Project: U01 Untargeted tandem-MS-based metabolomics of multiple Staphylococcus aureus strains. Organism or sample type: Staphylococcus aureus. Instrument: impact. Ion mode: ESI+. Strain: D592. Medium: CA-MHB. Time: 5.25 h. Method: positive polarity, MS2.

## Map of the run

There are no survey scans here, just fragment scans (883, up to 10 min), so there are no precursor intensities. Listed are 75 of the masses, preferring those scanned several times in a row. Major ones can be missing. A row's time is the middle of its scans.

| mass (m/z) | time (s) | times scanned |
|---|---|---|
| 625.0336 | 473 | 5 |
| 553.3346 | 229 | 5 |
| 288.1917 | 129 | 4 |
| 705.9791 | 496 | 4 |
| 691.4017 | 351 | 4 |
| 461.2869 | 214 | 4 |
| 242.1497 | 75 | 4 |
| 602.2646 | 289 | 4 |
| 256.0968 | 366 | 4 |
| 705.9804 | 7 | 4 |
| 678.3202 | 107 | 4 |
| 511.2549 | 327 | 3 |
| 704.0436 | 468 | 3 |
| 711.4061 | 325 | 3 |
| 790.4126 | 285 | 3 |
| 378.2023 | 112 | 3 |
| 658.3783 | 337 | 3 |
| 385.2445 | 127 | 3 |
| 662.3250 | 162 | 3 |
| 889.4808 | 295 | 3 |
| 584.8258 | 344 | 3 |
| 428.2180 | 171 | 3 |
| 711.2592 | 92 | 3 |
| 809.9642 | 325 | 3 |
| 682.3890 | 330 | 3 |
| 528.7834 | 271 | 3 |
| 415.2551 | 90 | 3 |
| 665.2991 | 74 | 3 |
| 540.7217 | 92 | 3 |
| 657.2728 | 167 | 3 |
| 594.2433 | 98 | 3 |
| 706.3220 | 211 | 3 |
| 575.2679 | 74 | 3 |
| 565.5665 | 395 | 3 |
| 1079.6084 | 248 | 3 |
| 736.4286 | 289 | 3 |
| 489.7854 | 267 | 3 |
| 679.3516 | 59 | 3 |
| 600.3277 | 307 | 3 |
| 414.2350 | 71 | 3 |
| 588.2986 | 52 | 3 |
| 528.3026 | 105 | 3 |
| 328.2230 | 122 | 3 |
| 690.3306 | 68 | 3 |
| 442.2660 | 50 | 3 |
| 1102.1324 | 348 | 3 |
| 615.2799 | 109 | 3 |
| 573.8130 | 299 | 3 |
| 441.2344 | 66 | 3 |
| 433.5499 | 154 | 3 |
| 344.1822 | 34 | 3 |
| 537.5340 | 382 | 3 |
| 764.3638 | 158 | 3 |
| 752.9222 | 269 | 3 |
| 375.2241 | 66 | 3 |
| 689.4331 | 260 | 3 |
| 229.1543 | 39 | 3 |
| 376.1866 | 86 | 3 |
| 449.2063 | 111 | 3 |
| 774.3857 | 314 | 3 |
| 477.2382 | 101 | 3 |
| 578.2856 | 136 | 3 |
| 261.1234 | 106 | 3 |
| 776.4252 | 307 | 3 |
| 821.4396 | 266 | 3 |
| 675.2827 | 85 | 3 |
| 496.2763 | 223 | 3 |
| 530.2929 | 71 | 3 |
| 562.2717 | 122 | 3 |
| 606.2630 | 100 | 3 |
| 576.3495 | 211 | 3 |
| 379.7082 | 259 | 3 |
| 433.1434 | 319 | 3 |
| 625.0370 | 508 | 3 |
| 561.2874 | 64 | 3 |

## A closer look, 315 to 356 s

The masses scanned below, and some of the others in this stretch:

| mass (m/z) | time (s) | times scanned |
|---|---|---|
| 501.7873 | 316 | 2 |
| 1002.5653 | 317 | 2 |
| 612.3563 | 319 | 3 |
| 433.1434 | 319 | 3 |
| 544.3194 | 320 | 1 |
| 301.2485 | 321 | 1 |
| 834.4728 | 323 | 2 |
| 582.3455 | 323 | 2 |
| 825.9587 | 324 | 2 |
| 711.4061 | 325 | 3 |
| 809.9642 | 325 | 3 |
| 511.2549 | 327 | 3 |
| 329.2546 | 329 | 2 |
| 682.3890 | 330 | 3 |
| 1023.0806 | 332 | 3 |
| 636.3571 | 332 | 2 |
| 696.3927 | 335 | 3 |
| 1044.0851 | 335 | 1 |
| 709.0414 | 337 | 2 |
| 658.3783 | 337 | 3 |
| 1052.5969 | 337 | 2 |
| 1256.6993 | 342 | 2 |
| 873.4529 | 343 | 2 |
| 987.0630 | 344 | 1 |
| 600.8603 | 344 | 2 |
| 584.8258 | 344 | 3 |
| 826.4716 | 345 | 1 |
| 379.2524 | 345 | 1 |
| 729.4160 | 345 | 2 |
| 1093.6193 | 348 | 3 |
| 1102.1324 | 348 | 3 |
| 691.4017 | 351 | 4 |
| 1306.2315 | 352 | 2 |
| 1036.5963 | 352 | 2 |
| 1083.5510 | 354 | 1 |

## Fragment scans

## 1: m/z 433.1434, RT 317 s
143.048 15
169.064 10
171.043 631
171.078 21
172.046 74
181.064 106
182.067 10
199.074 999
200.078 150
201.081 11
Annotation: Likely CCOc1ccc2ccccc2c1C(=O)NC(C(=O)O)C1NC(C(=O)O)C(C)(C)S1 (C21H24N2O6S, [M+H]+).
Structure candidates for C21H24N2O6S [M+H]+, most likely first: CCOc1ccc2ccccc2c1C(=O)NC(C(=O)O)C1NC(C(=O)O)C(C)(C)S1 70% | something else 30%

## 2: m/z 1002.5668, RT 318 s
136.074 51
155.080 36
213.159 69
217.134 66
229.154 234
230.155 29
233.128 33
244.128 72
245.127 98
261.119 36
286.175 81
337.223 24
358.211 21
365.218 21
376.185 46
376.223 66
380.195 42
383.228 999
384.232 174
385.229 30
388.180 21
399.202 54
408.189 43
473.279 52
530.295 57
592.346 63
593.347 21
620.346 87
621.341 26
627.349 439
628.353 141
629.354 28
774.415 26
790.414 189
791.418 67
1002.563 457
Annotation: Ion C52H76N9O11+, likely [M+H]+ of C52H75N9O11; structure open.
Peaks: 136.074 = C8H10NO+ | 213.159 = C11H21N2O2+ | 217.134 = C13H17N2O+ | 229.154 = C11H21N2O3+ | 1002.563 = C52H76N9O11+ precursor

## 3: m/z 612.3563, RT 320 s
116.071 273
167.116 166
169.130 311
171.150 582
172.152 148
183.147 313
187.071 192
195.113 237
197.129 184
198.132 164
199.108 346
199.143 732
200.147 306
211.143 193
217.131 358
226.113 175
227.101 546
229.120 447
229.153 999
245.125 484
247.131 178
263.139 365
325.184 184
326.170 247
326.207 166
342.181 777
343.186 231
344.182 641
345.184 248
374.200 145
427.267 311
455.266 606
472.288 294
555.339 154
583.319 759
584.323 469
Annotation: Mass differences fit C2H4 to 584.323. Fragments with one fitting formula: 171.150 C9H19N2O+, 116.071 C5H10NO2+.

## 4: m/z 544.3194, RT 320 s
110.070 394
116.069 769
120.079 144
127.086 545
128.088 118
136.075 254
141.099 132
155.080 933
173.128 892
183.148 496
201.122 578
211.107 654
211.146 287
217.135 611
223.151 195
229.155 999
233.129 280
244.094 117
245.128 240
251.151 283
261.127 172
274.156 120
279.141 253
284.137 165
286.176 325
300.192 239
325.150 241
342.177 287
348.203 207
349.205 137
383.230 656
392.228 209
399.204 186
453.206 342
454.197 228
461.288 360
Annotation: Fragments with one fitting formula: 116.069 C5H10NO2+.

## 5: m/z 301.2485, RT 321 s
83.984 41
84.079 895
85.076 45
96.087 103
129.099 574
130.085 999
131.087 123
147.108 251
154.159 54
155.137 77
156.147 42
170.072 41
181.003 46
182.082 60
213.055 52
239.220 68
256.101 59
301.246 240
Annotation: [M+H]+ of C16H32N2O3; best candidate, uncertain: Lys-C10:0, CCCCCCCCCC(=O)NC(CCCCN)C(=O)O. This scan alone may not settle the call.
Structure candidates for C16H32N2O3 [M+H]+, most likely first: Lys-C10:0, CCCCCCCCCC(=O)NC(CCCCN)C(=O)O 53% | something else 47%
Peaks: 84.079 = C5H10N+ | 85.076 = C4H9N2+ | 130.085 = C6H12NO2+ | 154.159 = C10H20N+ | 301.246 = C16H33N2O3+ precursor

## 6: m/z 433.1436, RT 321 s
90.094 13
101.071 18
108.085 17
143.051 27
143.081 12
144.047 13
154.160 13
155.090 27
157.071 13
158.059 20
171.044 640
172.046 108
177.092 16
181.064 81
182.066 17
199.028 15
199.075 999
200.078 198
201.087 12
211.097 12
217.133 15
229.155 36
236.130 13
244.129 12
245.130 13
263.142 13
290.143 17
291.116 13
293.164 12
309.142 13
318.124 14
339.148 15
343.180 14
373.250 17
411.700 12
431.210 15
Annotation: [M+H]+ of C21H24N2O6S; best candidate, uncertain: CCOc1ccc2ccccc2c1C(=O)NC(C(=O)O)C1NC(C(=O)O)C(C)(C)S1.
Structure candidates for C21H24N2O6S [M+H]+, most likely first: CCOc1ccc2ccccc2c1C(=O)NC(C(=O)O)C1NC(C(=O)O)C(C)(C)S1 69% | something else 31%

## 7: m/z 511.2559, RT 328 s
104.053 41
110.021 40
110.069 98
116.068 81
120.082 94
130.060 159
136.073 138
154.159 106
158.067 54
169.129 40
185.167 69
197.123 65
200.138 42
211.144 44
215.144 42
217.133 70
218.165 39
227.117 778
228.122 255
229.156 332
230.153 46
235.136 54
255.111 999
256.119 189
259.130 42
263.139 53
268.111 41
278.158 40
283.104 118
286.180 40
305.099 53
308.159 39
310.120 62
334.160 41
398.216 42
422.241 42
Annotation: Ion C27H35N4O6+, likely [M+H]+ of C27H34N4O6; structure open. This scan alone may not settle the call.
Peaks: 130.060 = C4H8N3O2+ | 154.159 = C10H20N+ | 197.123 = C5H17N4O4+ | 200.138 = C9H18N3O2+ | 211.144 = C11H19N2O2+ | 217.133 = C13H17N2O+ | 227.117 = C14H15N2O+ | 230.153 = C15H20NO+ | 255.111 = C15H15N2O2+ | 263.139 = C14H19N2O3+ | 268.111 = C20H14N+ | 278.158 = C12H24NO6+ | 286.180 = C18H24NO2+ | 305.099 = C16H17O6+ | 334.160 = C18H24NO5+ | 422.241 = C25H32N3O3+

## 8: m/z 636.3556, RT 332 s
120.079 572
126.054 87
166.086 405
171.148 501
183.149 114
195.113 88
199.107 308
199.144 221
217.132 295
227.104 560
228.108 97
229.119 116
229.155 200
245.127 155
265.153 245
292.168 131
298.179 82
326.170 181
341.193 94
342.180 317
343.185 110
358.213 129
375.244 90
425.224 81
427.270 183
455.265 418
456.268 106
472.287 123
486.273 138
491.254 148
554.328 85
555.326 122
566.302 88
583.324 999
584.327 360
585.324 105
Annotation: Tentative composition C30H54NO13+. This spectrum alone may not be enough to confirm it.

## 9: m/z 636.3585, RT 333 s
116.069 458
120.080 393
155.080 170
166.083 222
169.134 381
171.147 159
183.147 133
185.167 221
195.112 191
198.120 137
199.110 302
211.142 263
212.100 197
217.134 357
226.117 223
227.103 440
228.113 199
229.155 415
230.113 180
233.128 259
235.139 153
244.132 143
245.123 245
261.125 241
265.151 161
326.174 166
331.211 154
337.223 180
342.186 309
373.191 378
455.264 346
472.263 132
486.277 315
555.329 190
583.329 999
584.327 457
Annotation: Tentative composition C30H54NO13+. This spectrum alone may not be enough to confirm it.
Peaks: 116.069 = C5H10NO2+ | 120.080 = C8H10N+ | 199.110 = C14H15O+ | 244.132 = C15H18NO2+ | 261.125 = C19H17O+ | 326.174 = C20H24NO3+ | 331.211 = C17H31O6+ | 342.186 = C24H24NO+ | 583.329 = C27H51O13+ | 584.327 = C26H50NO13+

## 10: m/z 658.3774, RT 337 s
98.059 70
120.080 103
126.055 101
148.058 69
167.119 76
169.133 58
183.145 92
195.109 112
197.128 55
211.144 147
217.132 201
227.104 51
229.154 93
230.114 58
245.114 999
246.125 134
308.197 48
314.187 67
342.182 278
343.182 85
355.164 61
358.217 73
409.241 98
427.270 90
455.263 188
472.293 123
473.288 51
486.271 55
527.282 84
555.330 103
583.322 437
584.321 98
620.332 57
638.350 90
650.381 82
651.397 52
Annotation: Fragments with one fitting formula: 167.119 C9H15N2O+, 120.080 C8H10N+.

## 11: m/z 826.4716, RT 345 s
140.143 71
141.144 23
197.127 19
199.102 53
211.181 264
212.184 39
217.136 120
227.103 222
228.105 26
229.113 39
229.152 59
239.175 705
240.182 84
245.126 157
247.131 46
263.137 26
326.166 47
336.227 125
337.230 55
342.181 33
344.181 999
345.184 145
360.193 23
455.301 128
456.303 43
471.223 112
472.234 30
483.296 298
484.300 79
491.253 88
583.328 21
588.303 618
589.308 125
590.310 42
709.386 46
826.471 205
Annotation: Ion C42H64N7O10+, likely [M+H]+ of C42H63N7O10; structure open. Class: Carboxylic acids and derivatives.
Peaks: 140.143 = C9H18N+ | 199.102 = C4H15N4O5+ | 211.181 = C12H23N2O+ | 239.175 = C13H23N2O2+ | 240.182 = C11H22N5O+ | 245.126 = C14H17N2O2+ | 336.227 = C18H30N3O3+ | 491.253 = C29H35N2O5+ | 826.471 = C42H64N7O10+ precursor

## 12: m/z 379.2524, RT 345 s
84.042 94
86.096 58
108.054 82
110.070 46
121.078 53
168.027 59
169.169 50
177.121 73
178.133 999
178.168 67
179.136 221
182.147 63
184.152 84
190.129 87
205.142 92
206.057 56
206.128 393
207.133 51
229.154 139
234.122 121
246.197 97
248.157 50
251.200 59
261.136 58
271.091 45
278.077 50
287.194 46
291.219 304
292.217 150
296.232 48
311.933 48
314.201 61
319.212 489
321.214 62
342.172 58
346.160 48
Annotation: Fragments with one fitting formula: 169.169 C10H21N2+, 86.096 C5H12N+.

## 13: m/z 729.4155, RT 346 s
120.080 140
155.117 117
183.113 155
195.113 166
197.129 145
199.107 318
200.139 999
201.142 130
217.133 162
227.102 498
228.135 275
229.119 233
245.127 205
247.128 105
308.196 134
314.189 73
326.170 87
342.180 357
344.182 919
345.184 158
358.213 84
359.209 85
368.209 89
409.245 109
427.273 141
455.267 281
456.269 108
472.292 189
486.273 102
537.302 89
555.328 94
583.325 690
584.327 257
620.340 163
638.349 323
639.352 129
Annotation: Mass differences fit C3H9NO2 to 638.349.

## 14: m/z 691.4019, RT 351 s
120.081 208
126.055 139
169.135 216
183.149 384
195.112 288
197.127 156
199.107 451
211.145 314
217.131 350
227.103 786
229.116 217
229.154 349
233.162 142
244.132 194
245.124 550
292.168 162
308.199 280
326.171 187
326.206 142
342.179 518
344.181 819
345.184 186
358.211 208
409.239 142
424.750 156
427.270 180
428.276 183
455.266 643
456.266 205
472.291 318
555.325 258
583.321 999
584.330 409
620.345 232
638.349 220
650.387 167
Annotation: Fragments with one fitting formula: 126.055 C6H8NO2+, 120.081 C8H10N+. Often a marker: 120.081 (phenylalanine immonium); isomers are possible.

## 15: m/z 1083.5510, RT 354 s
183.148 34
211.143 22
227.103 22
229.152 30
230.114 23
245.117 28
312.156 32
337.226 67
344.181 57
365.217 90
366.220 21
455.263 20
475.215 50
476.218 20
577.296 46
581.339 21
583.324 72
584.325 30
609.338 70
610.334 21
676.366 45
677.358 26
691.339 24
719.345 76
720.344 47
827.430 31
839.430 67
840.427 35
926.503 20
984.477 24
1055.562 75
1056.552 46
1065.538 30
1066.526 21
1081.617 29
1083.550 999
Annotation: Mass differences fit NH3 to 1066.526, H2O to 1065.538.

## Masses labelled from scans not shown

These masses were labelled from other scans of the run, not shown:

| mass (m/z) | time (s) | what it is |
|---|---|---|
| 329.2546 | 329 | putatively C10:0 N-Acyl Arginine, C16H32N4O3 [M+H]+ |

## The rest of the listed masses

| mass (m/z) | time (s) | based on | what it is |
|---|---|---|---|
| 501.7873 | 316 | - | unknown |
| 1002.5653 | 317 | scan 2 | probably C52H75N9O11 [M+H]+ |
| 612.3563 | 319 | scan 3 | unknown |
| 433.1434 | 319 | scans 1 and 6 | likely CCOc1ccc2ccccc2c1C(=O)NC(C(=O)O)C1NC(C(=O)O)C(C)(C)S1, C21H24N2O6S [M+H]+ |
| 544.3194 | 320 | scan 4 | unknown |
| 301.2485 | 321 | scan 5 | tentatively Lys-C10:0, C16H32N2O3 [M+H]+ |
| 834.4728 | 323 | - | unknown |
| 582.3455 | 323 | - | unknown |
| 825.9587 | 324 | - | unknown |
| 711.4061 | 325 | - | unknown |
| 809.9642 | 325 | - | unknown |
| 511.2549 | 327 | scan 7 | probably C27H34N4O6 [M+H]+ |
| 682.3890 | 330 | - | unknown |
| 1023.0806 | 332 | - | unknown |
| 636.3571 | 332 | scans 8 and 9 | tentatively C30H54NO13+ |
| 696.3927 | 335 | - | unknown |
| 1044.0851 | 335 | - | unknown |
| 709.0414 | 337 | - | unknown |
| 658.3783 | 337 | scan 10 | unknown |
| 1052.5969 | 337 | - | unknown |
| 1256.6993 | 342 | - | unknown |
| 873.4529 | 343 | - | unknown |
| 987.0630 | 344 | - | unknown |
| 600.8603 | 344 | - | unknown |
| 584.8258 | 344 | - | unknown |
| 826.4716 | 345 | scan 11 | probably C42H63N7O10 [M+H]+ |
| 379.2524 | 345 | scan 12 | unknown |
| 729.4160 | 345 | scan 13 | unknown |
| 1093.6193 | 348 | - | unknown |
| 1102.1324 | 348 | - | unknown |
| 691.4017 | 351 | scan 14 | unknown |
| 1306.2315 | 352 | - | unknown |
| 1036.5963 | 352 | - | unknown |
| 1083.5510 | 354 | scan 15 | unknown |